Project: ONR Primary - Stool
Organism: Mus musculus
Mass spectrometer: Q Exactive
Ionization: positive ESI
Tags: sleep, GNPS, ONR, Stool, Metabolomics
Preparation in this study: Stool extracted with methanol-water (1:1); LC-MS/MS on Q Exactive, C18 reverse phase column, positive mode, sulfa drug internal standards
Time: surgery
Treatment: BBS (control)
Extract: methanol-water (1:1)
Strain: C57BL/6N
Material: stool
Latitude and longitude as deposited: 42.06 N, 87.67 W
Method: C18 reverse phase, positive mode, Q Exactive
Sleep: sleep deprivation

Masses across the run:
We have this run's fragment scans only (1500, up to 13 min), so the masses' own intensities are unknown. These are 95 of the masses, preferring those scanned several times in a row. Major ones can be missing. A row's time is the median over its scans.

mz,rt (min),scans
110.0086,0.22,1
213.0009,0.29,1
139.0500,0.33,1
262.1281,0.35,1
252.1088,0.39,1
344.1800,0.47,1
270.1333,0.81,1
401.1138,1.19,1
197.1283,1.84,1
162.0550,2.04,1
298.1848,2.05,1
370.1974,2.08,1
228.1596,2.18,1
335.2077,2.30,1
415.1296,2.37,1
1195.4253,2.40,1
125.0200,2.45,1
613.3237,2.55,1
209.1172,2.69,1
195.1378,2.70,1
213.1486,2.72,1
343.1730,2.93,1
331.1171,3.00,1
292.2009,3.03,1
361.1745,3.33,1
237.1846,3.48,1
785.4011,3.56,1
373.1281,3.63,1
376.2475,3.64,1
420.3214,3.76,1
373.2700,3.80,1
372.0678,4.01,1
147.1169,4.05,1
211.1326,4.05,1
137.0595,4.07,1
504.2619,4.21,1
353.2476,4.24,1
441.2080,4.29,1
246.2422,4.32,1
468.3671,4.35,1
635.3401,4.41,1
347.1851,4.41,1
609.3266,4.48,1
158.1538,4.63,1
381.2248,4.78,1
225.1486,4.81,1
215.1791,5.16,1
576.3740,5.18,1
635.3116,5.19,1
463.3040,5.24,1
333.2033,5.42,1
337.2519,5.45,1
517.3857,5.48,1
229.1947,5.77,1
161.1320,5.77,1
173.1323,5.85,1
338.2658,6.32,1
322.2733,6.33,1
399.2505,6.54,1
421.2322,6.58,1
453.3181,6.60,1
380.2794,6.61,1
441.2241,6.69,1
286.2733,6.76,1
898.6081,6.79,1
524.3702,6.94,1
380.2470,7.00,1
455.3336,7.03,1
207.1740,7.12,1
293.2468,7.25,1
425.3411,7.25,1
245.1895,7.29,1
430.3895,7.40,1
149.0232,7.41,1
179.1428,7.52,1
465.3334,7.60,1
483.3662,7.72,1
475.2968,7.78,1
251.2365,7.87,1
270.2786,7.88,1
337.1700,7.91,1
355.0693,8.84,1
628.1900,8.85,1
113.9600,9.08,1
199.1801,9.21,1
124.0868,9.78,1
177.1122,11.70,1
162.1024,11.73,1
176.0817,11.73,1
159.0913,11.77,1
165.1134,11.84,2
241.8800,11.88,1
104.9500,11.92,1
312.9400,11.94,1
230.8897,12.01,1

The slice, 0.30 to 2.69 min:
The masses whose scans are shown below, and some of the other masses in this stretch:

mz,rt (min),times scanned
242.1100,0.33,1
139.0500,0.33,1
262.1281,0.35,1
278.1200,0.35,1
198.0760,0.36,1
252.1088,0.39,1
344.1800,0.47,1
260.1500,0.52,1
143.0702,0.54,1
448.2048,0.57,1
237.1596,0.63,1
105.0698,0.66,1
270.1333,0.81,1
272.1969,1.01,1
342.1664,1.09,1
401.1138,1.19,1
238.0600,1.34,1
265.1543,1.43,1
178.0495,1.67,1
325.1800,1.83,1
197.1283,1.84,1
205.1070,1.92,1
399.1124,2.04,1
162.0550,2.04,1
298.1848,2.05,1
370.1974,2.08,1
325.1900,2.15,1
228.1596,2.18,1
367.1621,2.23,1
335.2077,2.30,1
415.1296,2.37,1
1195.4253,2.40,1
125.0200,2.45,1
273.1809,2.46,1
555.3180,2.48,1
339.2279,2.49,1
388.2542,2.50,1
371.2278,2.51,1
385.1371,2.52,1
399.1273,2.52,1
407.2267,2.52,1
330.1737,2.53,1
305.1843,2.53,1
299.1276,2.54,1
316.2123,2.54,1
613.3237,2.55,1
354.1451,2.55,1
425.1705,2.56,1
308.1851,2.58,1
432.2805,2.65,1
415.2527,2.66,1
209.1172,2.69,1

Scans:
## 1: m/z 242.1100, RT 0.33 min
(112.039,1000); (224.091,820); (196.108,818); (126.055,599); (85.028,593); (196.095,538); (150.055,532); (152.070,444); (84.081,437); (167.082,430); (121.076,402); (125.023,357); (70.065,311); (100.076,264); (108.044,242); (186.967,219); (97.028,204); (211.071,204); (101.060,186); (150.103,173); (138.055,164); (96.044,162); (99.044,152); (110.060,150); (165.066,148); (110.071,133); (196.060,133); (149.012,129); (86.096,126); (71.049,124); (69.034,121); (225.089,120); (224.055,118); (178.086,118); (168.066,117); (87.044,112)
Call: Small ions: 167.082 C8H11N2O2+, 101.060 C5H9O2+, 100.076 C5H10NO+, 99.044 C5H7O2+, 87.044 C4H7O2+, 86.096 C5H12N+, 85.028 C4H5O2+, 84.081 C5H10N+, 71.049 C4H7O+, 70.065 C4H8N+, 69.034 C4H5O+. Commonly read as 84.081 (lysine or pipecolate immonium), 70.065 (proline immonium), though other structures fit.

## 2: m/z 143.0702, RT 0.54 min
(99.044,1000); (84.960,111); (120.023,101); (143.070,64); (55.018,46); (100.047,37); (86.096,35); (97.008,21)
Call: Composition C7H11O3+; not identified further. May be an in-source fragment.
Assigned peaks: m/z 55.018 C3H3O+ (C4H8O2 lost); m/z 99.044 C5H7O2+ (C2H4O lost); m/z 143.070 C7H11O3+ precursor

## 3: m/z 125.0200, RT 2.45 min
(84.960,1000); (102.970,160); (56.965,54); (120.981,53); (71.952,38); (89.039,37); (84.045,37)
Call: Likely inorganic or metal-containing ion.

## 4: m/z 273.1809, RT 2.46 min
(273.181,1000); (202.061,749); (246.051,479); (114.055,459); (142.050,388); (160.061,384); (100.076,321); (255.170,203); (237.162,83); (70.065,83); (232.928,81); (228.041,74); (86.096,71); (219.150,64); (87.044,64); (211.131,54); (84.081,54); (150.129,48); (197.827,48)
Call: Tentative composition C13H25N2O4+. A better scan would help confirm this.
Assigned peaks: m/z 70.065 C4H8N+; m/z 84.081 C5H10N+; m/z 86.096 C5H12N+; m/z 87.044 C4H7O2+; m/z 100.076 C5H10NO+; m/z 114.055 C5H8NO2+; m/z 142.050 C6H8NO3+; m/z 160.061 C6H10NO4+; m/z 219.150 C13H19N2O+ (3 H2O lost); m/z 255.170 C13H23N2O3+ (H2O lost); m/z 273.181 C13H25N2O4+ precursor

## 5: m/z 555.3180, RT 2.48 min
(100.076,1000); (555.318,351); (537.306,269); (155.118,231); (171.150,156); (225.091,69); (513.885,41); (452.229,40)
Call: Tentative composition C30H43N4O6+. A better scan would help confirm this.
Assigned peaks: m/z 100.076 C5H10NO+; m/z 155.118 C8H15N2O+; m/z 171.150 C9H19N2O+; m/z 225.091 C15H13O2+; m/z 537.306 C30H41N4O5+ (H2O lost); m/z 555.318 C30H43N4O6+ precursor

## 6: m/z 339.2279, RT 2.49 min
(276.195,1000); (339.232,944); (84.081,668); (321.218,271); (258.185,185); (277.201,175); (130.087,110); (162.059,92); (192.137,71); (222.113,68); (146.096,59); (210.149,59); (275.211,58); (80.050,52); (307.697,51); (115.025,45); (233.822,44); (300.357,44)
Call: Losses from the precursor: H2O to 321.218. Ranked ion formulas (unconfirmed): C18H31N2O4+ 0.90. If right, neutral C18H30N2O4, [M+H]+. Assuming C18H31N2O4+: fragments: 321.218 C18H29N2O3+, 276.195 C17H26NO2+, 275.211 C17H27N2O+, 258.185 C17H24NO+, 222.113 C12H16NO3+, 210.149 C12H20NO2+, 146.096 C10H12N+, 130.087 C6H12NO2+, 84.081 C5H10N+, 80.050 C5H6N+. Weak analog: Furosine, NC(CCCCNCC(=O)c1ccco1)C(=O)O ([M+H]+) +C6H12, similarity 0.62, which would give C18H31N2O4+.

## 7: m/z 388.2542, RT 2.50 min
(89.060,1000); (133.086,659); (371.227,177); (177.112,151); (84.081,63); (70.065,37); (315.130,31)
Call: [M+NH4]+ of C16H34O9, probably Octaethylene glycol, OCCOCCOCCOCCOCCOCCOCCOCCO. Class: Organooxygen compounds.
Assigned peaks: m/z 89.060 C4H9O2+ (piece *CCOCCO); m/z 133.086 C6H13O3+ (piece *CCOCCOCCO); m/z 177.112 C8H17O4+ (piece *CCOCCOCCOCCO); m/z 371.227 C16H35O9+ (NH3 lost)
Structure candidates for C16H34O9 [M+NH4]+, most likely first: 90% Octaethylene glycol, OCCOCCOCCOCCOCCOCCOCCOCCO; 10% something else

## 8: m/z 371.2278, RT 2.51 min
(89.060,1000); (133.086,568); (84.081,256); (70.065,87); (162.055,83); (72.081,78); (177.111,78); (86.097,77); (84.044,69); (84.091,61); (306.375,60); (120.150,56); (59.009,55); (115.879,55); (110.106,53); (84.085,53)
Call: Appears at about the same time as scan 7, and the two masses fit one molecule, C16H34O9, as [M+NH4]+ there and [M+H]+ here. Without that clue: Small ions: 133.086 C6H13O3+, 89.060 C4H9O2+, 86.097 C5H12N+, 84.081 C5H10N+, 84.044 C4H6NO+, 72.081 C4H10N+, 70.065 C4H8N+. Commonly read as 133.086 (polyethylene glycol unit), 89.060 (polyethylene glycol unit), 84.081 (lysine or pipecolate immonium), though other structures fit. Ranked ion formulas (unconfirmed): C17H31N4O5+ 0.31.

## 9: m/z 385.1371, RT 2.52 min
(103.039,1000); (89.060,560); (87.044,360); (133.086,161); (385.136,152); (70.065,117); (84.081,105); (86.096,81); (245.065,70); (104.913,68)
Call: Tentative composition C18H22N2NaO6+. This ion alone may not settle the call.
Assigned peaks: m/z 70.065 C4H8N+; m/z 84.081 C5H10N+; m/z 86.096 C5H12N+; m/z 87.044 C4H7O2+; m/z 89.060 C4H9O2+; m/z 103.039 C4H7O3+; m/z 133.086 C6H13O3+; m/z 385.136 C18H22N2NaO6+ precursor

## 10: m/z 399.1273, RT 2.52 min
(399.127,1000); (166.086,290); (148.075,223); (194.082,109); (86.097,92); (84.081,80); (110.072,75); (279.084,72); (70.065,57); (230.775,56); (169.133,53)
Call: [M+Na]+ of C17H20N4O6, probably Riboflavin, Cc1cc2nc3c(=O)[nH]c(=O)nc-3n(CC(O)C(O)C(O)CO)c2cc1C.
Assigned peaks: m/z 70.065 C4H8N+; m/z 84.081 C5H10N+; m/z 86.097 C5H12N+; m/z 110.072 C5H8N3+; m/z 148.075 C9H10NO+; m/z 166.086 C9H12NO2+; m/z 169.133 C9H17N2O+; m/z 194.082 C10H12NO3+; m/z 399.127 C17H20N4NaO6+ precursor
Structure candidates for C17H20N4O6 [M+Na]+, most likely first: 84% Riboflavin, Cc1cc2nc3c(=O)[nH]c(=O)nc-3n(CC(O)C(O)C(O)CO)c2cc1C; 16% something else

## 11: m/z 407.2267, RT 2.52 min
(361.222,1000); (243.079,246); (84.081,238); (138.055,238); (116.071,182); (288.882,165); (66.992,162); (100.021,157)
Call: Losses from the precursor: CH2O2 to 361.222. Small ions: 138.055 C7H8NO2+, 116.071 C5H10NO2+, 84.081 C5H10N+. Commonly read as 84.081 (lysine or pipecolate immonium), though other structures fit.

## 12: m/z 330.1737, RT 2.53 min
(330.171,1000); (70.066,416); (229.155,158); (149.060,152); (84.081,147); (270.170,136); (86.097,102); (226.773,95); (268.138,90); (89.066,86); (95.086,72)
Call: Small ions: 95.086 C7H11+, 86.097 C5H12N+, 84.081 C5H10N+, 70.066 C4H8N+. Commonly read as 86.097 (leucine or isoleucine immonium), 84.081 (lysine or pipecolate immonium), 70.066 (proline immonium), though other structures fit.

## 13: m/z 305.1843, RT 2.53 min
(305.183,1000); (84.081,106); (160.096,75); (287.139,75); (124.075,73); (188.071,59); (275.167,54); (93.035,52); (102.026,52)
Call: Tentative composition C15H26N2NaO3+. This ion alone may not settle the call.

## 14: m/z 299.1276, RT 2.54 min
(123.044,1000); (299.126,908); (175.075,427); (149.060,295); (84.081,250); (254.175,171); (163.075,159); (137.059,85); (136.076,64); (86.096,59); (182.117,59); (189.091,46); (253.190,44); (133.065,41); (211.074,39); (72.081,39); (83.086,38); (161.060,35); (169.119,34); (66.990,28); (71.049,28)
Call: Small ions: 136.076 C8H10NO+, 123.044 C7H7O2+, 86.096 C5H12N+, 84.081 C5H10N+. Commonly read as 84.081 (lysine or pipecolate immonium), though other structures fit.

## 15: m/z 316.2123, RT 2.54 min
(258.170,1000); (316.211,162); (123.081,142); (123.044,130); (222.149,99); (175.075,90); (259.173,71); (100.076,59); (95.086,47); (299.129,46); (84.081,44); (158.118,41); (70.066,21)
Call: Tentative composition C16H30NO5+.
Assigned peaks: m/z 84.081 C5H10N+; m/z 95.086 C7H11+; m/z 100.076 C5H10NO+; m/z 123.044 C7H7O2+; m/z 123.081 C8H11O+; m/z 158.118 C8H16NO2+; m/z 222.149 C13H20NO2+; m/z 258.170 C13H24NO4+ (C3H6O lost); m/z 316.211 C16H30NO5+ precursor

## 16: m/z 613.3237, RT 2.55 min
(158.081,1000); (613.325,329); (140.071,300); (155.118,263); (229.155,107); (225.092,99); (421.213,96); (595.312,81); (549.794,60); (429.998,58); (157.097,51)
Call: Small ions: 158.081 C7H12NO3+, 157.097 C7H13N2O2+, 155.118 C8H15N2O+, 140.071 C7H10NO2+.

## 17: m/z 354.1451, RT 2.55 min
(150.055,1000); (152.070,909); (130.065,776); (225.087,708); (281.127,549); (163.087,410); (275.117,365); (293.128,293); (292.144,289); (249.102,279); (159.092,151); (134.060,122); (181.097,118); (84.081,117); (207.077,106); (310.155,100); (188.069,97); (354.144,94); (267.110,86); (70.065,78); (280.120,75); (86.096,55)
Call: C19H20N3O4+; most likely C19H19N3O4 as [M+H]+. No structure assigned.
Assigned peaks: m/z 70.065 C4H8N+; m/z 84.081 C5H10N+; m/z 86.096 C5H12N+; m/z 130.065 C9H8N+; m/z 134.060 C8H8NO+; m/z 150.055 C8H8NO2+; m/z 152.070 C8H10NO2+; m/z 159.092 C10H11N2+; m/z 163.087 C9H11N2O+; m/z 181.097 C9H13N2O2+; m/z 207.077 C10H11N2O3+; m/z 225.087 C10H13N2O4+; m/z 249.102 C16H13N2O+; m/z 275.117 C18H15N2O+ (CH5NO3 lost); m/z 292.144 C18H18N3O+ (CH2O3 lost); m/z 293.128 C18H17N2O2+ (CH3NO2 lost); m/z 310.155 C18H20N3O2+ (CO2 lost); m/z 354.144 C19H20N3O4+ precursor
Structure candidates for C19H19N3O4 [M+H]+, most likely first: 46% Cc1ncc(CO)c(C2NC(C(=O)O)Cc3c2[nH]c2ccccc32)c1O; 9% Cc1ncc(CO)c(C=NC(Cc2c[nH]c3ccccc23)C(=O)O)c1O; 3% O=C(O)C1=CC(=CC=NC(Cc2c[nH]c3ccccc23)C(=O)O)CCN1; 42% something else

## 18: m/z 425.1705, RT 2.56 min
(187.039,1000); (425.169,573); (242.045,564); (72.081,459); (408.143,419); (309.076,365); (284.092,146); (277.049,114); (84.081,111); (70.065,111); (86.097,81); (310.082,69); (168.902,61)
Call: Composition C23H25N2O6+; not identified further.
Assigned peaks: m/z 70.065 C4H8N+; m/z 72.081 C4H10N+; m/z 84.081 C5H10N+; m/z 86.097 C5H12N+; m/z 187.039 C11H7O3+; m/z 242.045 C13H8NO4+; m/z 277.049 C17H9O4+; m/z 284.092 C16H14NO4+; m/z 309.076 C18H13O5+; m/z 408.143 C23H22NO6+ (NH3 lost); m/z 425.169 C23H25N2O6+ precursor

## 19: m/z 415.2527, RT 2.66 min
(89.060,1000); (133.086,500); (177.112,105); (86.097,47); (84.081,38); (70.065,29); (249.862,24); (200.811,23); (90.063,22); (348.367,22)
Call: C18H38O10, seen as [M+H]+; assigned to Nonaethylene glycol, OCCOCCOCCOCCOCCOCCOCCOCCOCCO. Class: Organooxygen compounds.
Assigned peaks: m/z 89.060 C4H9O2+ (piece *CCOCCO); m/z 133.086 C6H13O3+ (piece *CCOCCOCCO); m/z 177.112 C8H17O4+ (piece *CCOCCOCCOCCO)
Structure candidates for C18H38O10 [M+H]+, most likely first: 91% Nonaethylene glycol, OCCOCCOCCOCCOCCOCCOCCOCCOCCO; 9% something else

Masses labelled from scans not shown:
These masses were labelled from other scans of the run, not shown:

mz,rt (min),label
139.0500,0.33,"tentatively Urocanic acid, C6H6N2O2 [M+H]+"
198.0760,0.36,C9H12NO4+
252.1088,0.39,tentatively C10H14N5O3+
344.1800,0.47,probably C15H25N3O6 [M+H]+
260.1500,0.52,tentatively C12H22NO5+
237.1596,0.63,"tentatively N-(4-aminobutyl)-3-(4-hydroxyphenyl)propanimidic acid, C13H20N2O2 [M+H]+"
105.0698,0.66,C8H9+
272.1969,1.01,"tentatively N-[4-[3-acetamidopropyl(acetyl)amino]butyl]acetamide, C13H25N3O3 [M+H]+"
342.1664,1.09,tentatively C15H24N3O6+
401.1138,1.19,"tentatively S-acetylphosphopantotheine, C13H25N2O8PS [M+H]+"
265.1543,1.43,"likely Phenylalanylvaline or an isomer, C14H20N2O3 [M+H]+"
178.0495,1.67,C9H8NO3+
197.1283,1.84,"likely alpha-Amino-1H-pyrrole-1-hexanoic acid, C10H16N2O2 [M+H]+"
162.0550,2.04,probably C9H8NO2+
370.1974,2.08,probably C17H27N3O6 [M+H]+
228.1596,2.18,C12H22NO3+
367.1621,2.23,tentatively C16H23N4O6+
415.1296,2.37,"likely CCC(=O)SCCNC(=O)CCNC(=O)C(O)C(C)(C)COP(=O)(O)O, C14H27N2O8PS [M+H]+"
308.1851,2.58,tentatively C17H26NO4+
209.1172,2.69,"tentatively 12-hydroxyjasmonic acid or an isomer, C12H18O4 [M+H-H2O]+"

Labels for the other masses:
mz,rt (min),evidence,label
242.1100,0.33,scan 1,not assigned
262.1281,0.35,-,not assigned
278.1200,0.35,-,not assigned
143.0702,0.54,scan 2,C7H11O3+
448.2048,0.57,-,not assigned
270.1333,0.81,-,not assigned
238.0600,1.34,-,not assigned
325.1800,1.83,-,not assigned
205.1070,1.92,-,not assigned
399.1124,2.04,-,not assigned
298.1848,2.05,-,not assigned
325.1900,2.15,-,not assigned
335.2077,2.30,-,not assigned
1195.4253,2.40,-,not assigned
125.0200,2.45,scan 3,probably an inorganic or metal-containing ion
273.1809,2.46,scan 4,tentatively C13H25N2O4+
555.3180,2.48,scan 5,tentatively C30H43N4O6+
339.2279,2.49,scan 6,not assigned
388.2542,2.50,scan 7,"likely Octaethylene glycol, C16H34O9 [M+NH4]+, usually a lab contaminant"
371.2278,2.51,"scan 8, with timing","probably [M+H]+ of the molecule that gives 388.2542 (likely Octaethylene glycol), usually a lab contaminant"
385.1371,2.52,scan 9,tentatively C18H22N2NaO6+
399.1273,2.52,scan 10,"likely Riboflavin, C17H20N4O6 [M+Na]+"
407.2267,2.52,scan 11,not assigned
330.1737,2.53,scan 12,not assigned
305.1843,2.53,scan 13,tentatively C15H26N2NaO3+
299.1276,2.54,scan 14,not assigned
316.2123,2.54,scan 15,tentatively C16H30NO5+
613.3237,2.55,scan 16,not assigned
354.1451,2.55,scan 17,probably C19H19N3O4 [M+H]+
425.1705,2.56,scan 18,C23H25N2O6+
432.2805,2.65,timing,"probably [M+NH4]+ of the molecule that gives 415.2527 (Nonaethylene glycol), usually a lab contaminant"
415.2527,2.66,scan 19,"Nonaethylene glycol, C18H38O10 [M+H]+, usually a lab contaminant"

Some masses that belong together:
- At 2.50 min, 2 masses probably come from one molecule, likely Octaethylene glycol (C16H34O9), usually a lab contaminant: 388.2542 [M+NH4]+ and 371.2278 [M+H]+.
- At 2.66 min, 2 masses probably come from one molecule, Nonaethylene glycol (C18H38O10), usually a lab contaminant: 415.2527 [M+H]+ and 432.2805 [M+NH4]+.